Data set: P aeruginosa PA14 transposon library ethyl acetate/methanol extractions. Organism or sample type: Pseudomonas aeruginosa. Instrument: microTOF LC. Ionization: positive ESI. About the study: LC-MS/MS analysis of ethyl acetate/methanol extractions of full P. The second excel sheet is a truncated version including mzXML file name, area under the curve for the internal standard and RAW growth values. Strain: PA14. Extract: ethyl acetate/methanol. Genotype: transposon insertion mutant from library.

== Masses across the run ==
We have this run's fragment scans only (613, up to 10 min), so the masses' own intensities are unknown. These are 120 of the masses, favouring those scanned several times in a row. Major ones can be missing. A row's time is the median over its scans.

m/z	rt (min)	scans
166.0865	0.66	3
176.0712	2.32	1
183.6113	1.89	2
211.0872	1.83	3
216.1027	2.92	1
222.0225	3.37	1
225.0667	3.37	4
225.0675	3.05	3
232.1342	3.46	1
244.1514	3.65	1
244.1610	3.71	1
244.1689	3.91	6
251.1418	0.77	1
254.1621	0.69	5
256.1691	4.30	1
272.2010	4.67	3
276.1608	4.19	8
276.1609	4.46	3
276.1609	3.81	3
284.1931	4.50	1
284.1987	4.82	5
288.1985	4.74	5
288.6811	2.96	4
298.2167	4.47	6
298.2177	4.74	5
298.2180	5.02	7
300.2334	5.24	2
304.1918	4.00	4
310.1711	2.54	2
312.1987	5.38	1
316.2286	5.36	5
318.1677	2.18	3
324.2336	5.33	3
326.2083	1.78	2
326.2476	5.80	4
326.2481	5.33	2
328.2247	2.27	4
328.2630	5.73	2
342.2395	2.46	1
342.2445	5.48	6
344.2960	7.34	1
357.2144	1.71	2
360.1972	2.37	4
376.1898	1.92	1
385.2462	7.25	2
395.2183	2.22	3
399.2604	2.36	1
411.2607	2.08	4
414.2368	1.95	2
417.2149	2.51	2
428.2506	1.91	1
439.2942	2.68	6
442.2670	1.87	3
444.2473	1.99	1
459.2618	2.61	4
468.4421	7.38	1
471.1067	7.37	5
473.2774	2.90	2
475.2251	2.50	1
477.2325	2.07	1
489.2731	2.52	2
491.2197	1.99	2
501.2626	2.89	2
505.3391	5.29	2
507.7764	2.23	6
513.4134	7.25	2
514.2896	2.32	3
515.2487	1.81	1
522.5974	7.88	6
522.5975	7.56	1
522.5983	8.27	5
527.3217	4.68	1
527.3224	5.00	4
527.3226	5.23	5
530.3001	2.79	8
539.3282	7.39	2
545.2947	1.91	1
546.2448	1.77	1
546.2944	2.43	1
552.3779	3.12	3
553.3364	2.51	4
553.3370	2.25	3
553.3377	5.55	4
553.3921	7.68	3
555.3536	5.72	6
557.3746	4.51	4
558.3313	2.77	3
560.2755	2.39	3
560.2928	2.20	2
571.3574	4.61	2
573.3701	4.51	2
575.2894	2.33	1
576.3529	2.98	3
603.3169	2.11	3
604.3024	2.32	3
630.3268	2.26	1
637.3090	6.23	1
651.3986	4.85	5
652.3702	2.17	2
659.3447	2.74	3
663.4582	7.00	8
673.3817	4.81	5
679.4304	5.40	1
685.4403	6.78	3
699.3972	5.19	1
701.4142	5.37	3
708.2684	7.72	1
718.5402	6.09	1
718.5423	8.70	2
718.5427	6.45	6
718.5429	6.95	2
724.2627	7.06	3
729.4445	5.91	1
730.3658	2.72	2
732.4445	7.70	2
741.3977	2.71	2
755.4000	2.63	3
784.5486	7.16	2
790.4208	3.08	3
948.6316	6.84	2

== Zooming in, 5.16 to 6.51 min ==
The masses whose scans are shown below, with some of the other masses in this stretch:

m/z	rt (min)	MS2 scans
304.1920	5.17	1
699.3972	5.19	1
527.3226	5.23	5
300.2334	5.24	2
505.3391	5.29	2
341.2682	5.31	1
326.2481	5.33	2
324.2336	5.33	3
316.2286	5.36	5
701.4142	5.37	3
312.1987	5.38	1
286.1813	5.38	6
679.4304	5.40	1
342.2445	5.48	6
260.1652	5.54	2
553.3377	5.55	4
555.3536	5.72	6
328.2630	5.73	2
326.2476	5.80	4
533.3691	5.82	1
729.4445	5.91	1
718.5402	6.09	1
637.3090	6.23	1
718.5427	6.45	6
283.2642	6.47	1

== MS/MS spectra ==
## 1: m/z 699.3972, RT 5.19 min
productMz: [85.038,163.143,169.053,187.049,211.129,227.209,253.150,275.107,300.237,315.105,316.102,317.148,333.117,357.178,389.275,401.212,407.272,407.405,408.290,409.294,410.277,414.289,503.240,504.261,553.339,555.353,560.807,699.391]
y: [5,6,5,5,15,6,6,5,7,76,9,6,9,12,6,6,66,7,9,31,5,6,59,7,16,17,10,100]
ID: Best ion formula, uncertain: C34H60NaO13+. A better scan would help confirm this. Estimated probability 0.73.
Fragment ions:
  699.391 precursor
  407.272 C22H40NaO5+
  401.212 C18H34NaO8+
  357.178 C14H29O10+
  211.129 C10H20NaO3+

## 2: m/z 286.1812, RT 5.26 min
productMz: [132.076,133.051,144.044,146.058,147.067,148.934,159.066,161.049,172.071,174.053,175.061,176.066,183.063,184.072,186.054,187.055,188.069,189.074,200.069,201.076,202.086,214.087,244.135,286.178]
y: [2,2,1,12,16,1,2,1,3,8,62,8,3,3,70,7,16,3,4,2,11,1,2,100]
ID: Probably not a sample metabolite as such: calcium adduct ion, CaC15H29NNa+. Estimated probability 0.79.

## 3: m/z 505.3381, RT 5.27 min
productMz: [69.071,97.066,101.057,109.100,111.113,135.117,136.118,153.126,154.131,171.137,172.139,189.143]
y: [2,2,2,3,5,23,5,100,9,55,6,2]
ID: Likely Rha-C10-C10, CCCCCCCC(CC(=O)O)OC(=O)CC(CCCCCCC)OC1OC(C)C(O)C(O)C1O or a close isomer (C26H48O9, [M+H]+). Estimated probability 0.79. Likely class: Fatty Acyls.
Fragment ions:
  171.137 C10H19O2+
  153.126 C10H17O+
  135.117 C10H15+

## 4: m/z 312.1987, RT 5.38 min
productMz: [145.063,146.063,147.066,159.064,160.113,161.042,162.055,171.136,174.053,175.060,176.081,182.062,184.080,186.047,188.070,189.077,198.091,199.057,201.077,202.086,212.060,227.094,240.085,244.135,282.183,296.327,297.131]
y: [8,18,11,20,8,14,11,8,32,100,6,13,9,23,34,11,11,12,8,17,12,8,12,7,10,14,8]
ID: Best ion formula, uncertain: C20H26NO2+. A better scan would help confirm this. Much of the strong signal is not assigned to this ion.

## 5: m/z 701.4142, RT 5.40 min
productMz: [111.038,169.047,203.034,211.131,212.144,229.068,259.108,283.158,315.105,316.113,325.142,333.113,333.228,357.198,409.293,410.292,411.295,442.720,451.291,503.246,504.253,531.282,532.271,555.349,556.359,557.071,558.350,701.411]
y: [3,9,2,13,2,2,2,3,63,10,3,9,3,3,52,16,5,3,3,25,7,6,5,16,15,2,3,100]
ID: [M+Na]+ of C34H62O13; a weak lead is CCCCCCCCCC(CC(=O)O)OC(=O)CC(CCCCCCC)OC1OC(C)C(O)C(O)C1OC1OC(C)C(O)C(O)C1O or something close to it. Estimated probability 0.52. Likely class: Fatty Acyls.
Fragment ions:
  701.411 precursor
  555.349 C28H52NaO9+ (C6H10O4 lost)
  451.291 C22H43O9+
  333.228 C17H33O6+
  169.047 C6H10NaO4+
Chance of each structure for C34H62O13 [M+Na]+:
  CCCCCCCCCC(CC(=O)O)OC(=O)CC(CCCCCCC)OC1OC(C)C(O)C(O)C1OC1OC(C)C(O)C(O)C1O 0.38
  other 0.62

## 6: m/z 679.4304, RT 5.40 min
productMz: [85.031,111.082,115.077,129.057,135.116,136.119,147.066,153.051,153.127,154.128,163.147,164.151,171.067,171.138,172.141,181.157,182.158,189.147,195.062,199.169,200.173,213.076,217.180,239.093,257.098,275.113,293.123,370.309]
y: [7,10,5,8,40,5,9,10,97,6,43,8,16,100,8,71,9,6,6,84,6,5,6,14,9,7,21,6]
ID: Appears at about the same time as scan 5, and together they fit one molecule, C34H62O13, as [M+Na]+ there and [M+H]+ here. Without that clue: [M+H]+ of C34H62O13; a weak lead is CCCCCCCCCC(CC(=O)OC(CCCCCCC)CC(=O)O)OC1OC(C)C(O)C(O)C1OC1OC(C)C(O)C(O)C1O or something close to it. Estimated probability 0.52. Likely class: Fatty Acyls.
Fragment ions:
  293.123 C12H21O8+
  275.113 C12H19O7+
  257.098 C19H13O+
  239.093 C12H15O5+
  217.180 C12H25O3+
  213.076 C10H13O5+
  199.169 C12H23O2+
  189.147 C10H21O3+
  181.157 C12H21O+
  171.138 C10H19O2+
  163.147 C12H19+
  153.127 C10H17O+
  147.066 C6H11O4+
  135.116 C10H15+
  115.077 C6H11O2+
  111.082 C7H11O+
Chance of each structure for C34H62O13 [M+H]+:
  CCCCCCCCCC(CC(=O)OC(CCCCCCC)CC(=O)O)OC1OC(C)C(O)C(O)C1OC1OC(C)C(O)C(O)C1O 0.18
  CCCCCCCCCC(CC(=O)O)OC(=O)CC(CCCCCCC)OC1OC(C)C(O)C(O)C1OC1OC(C)C(O)C(O)C1O 0.14
  other 0.68

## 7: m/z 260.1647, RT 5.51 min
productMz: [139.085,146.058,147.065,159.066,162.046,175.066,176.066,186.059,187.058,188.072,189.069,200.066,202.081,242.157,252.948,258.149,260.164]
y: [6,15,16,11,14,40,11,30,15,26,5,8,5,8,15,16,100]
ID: Best ion formula, uncertain: C16H22NO2+. A better scan would help confirm this.

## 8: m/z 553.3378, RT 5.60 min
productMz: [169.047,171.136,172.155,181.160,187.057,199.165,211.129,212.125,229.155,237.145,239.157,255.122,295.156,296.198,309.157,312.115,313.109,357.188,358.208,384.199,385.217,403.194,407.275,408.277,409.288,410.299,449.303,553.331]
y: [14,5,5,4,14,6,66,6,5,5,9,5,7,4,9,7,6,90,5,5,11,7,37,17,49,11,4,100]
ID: C28H50NaO9+; most likely C28H50O9 as [M+Na]+. No structure assigned. Estimated probability 0.87. Likely class: Fatty Acyls. A better scan would help confirm this.
Fragment ions:
  553.331 precursor
  409.288 C22H42NaO5+ (C6H8O4 lost)
  407.275 C22H40NaO5+ (C6H10O4 lost)
  385.217 C18H34NaO7+ (C10H16O2 lost)
  309.157 C13H25O8+
  295.156 C16H23O5+
  237.145 C12H22NaO3+
  229.155 C14H22NaO+
  211.129 C10H20NaO3+
  187.057 C6H12NaO5+
  181.160 C12H21O+
  171.136 C10H19O2+
  169.047 C6H10NaO4+
Chance of each structure for C28H50O9 [M+Na]+:
  CCCCCCC=CCC(CC(=O)OC(CCCCCCC)CC(=O)O)OC1OC(C)C(O)C(O)C1O 0.16
  CCCCCCCC=CC(CC(=O)O)OC(=O)CC(CCCCCCC)OC1OC(C)C(O)C(O)C1O (in silico) 0.05
  other 0.79

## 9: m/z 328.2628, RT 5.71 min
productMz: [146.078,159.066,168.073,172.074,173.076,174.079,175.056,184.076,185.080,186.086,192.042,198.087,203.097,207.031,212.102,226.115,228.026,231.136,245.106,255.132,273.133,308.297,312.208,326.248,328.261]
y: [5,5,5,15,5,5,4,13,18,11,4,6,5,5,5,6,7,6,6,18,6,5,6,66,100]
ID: Best ion formula, uncertain: C22H34NO+. A better scan would help confirm this.

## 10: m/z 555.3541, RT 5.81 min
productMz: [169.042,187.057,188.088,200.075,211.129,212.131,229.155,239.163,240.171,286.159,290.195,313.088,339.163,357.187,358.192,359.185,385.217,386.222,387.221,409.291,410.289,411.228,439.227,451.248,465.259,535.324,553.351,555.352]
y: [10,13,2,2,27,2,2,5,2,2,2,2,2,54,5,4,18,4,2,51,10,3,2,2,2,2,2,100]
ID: [M+Na]+ of C28H52O9; a weak lead is CCCCCCCCCC(CC(=O)O)OC(=O)CC(CCCCCCC)OC1OC(C)C(O)C(O)C1O or something close to it. Estimated probability 0.52. Likely class: Fatty Acyls.
Fragment ions:
  439.227 C21H36NaO8+ (C7H16O lost)
  409.291 C22H42NaO5+ (C6H10O4 lost)
  385.217 C18H34NaO7+ (C10H18O2 lost)
  211.129 C10H20NaO3+
  187.057 C6H12NaO5+
Chance of each structure for C28H52O9 [M+Na]+:
  CCCCCCCCCC(CC(=O)O)OC(=O)CC(CCCCCCC)OC1OC(C)C(O)C(O)C1O 0.40
  CCCCCCCCCC(CC(=O)OC(CCCCCCC)CC(=O)O)OC1OC(C)C(O)C(O)C1O 0.15
  other 0.45

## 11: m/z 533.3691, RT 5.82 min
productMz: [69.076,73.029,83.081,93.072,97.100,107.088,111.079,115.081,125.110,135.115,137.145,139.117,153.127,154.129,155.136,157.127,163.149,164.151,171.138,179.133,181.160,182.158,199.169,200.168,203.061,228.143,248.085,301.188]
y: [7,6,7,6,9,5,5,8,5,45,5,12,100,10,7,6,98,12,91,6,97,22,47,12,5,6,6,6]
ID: [M+H]+ of C28H52O9; a weak lead is CCCCCCCCCC(CC(=O)OC(CCCCCCC)CC(=O)O)OC1OC(C)C(O)C(O)C1O or something close to it. Estimated probability 0.52. Likely class: Fatty Acyls.
Fragment ions:
  199.169 C12H23O2+
  181.160 C12H21O+
  171.138 C10H19O2+
  163.149 C12H19+
  153.127 C10H17O+
  135.115 C10H15+
  111.079 C7H11O+
  97.100 C7H13+
  93.072 C7H9+
  73.029 C3H5O2+
Chance of each structure for C28H52O9 [M+H]+:
  CCCCCCCCCC(CC(=O)OC(CCCCCCC)CC(=O)O)OC1OC(C)C(O)C(O)C1O 0.26
  CCCCCCCCCC(CC(=O)O)OC(=O)CC(CCCCCCC)OC1OC(C)C(O)C(O)C1O 0.18
  other 0.56

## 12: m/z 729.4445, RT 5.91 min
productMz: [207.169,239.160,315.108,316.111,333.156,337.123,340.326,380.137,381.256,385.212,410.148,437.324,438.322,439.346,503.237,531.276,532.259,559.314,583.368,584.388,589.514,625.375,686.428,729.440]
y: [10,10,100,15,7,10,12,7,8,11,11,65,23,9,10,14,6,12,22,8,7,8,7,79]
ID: C36H66NaO13+; most likely C36H66O13 as [M+Na]+. No structure assigned. A better scan would help confirm this. Estimated probability 0.73.
Fragment ions:
  729.440 precursor
  583.368 C28H55O12+ (C8H11NaO lost)
  439.346 C26H47O5+
  239.160 C12H24NaO3+
Chance of each structure for C36H66O13 [M+Na]+:
  CCCCCCCCCCCC(CC(=O)OC(CCCCCCC)CC(=O)O)OC1OC(C)C(O)C(O)C1OC1OC(C)C(O)C(O)C1O (in silico) 0.14
  other 0.86

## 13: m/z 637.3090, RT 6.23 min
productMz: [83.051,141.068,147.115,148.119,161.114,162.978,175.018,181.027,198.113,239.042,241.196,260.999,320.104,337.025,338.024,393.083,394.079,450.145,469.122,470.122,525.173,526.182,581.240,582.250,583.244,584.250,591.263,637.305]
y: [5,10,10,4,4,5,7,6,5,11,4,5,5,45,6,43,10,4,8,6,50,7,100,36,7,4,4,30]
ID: Best ion formula, uncertain: C33H51O8P2+. Estimated probability 0.58.
Fragment ions:
  637.305 precursor
  591.263 C31H45O7P2+ (C2H6O lost)
  581.240 C29H43O8P2+ (C4H8 lost)
  469.122 C21H27O8P2+ (C12H24 lost)
  393.083 C15H23O8P2+
  239.042 C4H17O7P2+
  162.978 C4H4O5P+
Chance of each structure for C33H50O8P2 [M+H]+:
  CC(C)(C)c1ccc(OP2(=O)OCC3(CO2)COP(=O)(Oc2ccc(C(C)(C)C)cc2C(C)(C)C)OC3)c(C(C)(C)C)c1 0.47
  other 0.53

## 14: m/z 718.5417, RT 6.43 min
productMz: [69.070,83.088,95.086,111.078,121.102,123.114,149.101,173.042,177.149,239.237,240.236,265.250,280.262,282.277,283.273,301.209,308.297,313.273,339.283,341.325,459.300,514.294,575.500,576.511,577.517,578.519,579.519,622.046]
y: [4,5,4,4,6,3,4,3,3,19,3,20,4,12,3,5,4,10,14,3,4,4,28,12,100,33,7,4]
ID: Likely the lipid PE 34:1 (C39H76NO8P, [M+H]+). Estimated probability 0.73.
Fragment ions:
  577.517 C37H69O4+ (C2H8NO4P lost)
  576.511 C33H71NO4P+ (C6H6O4 lost)
  313.273 C19H37O3+
  282.277 C18H36NO+
  265.250 C18H33O+
  239.237 C16H31O+
  121.102 C9H13+
  95.086 C7H11+

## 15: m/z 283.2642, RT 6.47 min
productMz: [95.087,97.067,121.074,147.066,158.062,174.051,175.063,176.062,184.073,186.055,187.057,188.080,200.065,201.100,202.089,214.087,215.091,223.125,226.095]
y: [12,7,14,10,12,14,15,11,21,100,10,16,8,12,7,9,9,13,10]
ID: Best ion formula, uncertain: C18H35O2+. A better scan would help confirm this. Much of the strong signal is not assigned to this ion.

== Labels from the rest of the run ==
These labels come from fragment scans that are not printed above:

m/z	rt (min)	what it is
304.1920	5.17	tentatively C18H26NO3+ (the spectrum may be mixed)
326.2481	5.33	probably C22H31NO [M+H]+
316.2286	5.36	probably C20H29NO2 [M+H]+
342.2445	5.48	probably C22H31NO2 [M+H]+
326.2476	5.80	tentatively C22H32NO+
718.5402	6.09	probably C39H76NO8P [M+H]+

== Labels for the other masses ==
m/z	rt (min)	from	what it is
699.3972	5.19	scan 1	tentatively C34H60NaO13+
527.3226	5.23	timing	probably [M+Na]+ of the molecule that gives 505.3391 (likely Rha-C10-C10 or an isomer)
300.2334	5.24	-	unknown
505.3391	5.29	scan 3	likely Rha-C10-C10 or an isomer, C26H48O9 [M+H]+
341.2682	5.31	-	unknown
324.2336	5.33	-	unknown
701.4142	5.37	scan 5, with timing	tentatively CCCCCCCCCC(CC(=O)O)OC(=O)CC(CCCCCCC)OC1OC(C)C(O)C(O)C1OC1OC(C)C(O)C(O)C1O or an isomer, C34H62O13 [M+Na]+, though it may just be [M+Na]+ of the molecule that gives 679.4304 (C34H62O13)
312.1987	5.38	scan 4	tentatively C20H26NO2+ (the spectrum may be mixed)
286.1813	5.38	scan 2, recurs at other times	probably a calcium adduct ion (perhaps background, or a peak's tail)
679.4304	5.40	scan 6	tentatively CCCCCCCCCC(CC(=O)OC(CCCCCCC)CC(=O)O)OC1OC(C)C(O)C(O)C1OC1OC(C)C(O)C(O)C1O or an isomer, C34H62O13 [M+H]+
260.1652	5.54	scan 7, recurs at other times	tentatively C16H22NO2+ (perhaps background, or a peak's tail)
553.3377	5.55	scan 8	probably C28H50O9 [M+Na]+
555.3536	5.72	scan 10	tentatively CCCCCCCCCC(CC(=O)O)OC(=O)CC(CCCCCCC)OC1OC(C)C(O)C(O)C1O or an isomer, C28H52O9 [M+Na]+
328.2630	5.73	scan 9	tentatively C22H34NO+
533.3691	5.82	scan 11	tentatively CCCCCCCCCC(CC(=O)OC(CCCCCCC)CC(=O)O)OC1OC(C)C(O)C(O)C1O or an isomer, C28H52O9 [M+H]+
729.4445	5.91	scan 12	probably C36H66O13 [M+Na]+
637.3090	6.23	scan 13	tentatively C33H51O8P2+
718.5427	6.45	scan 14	likely PE 34:1, C39H76NO8P [M+H]+
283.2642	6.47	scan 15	tentatively C18H35O2+ (the spectrum may be mixed)

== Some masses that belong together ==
- At 5.29 min, 2 masses probably come from one molecule, likely Rha-C10-C10 or an isomer (C26H48O9): 505.3391 [M+H]+ and 527.3226 [M+Na]+.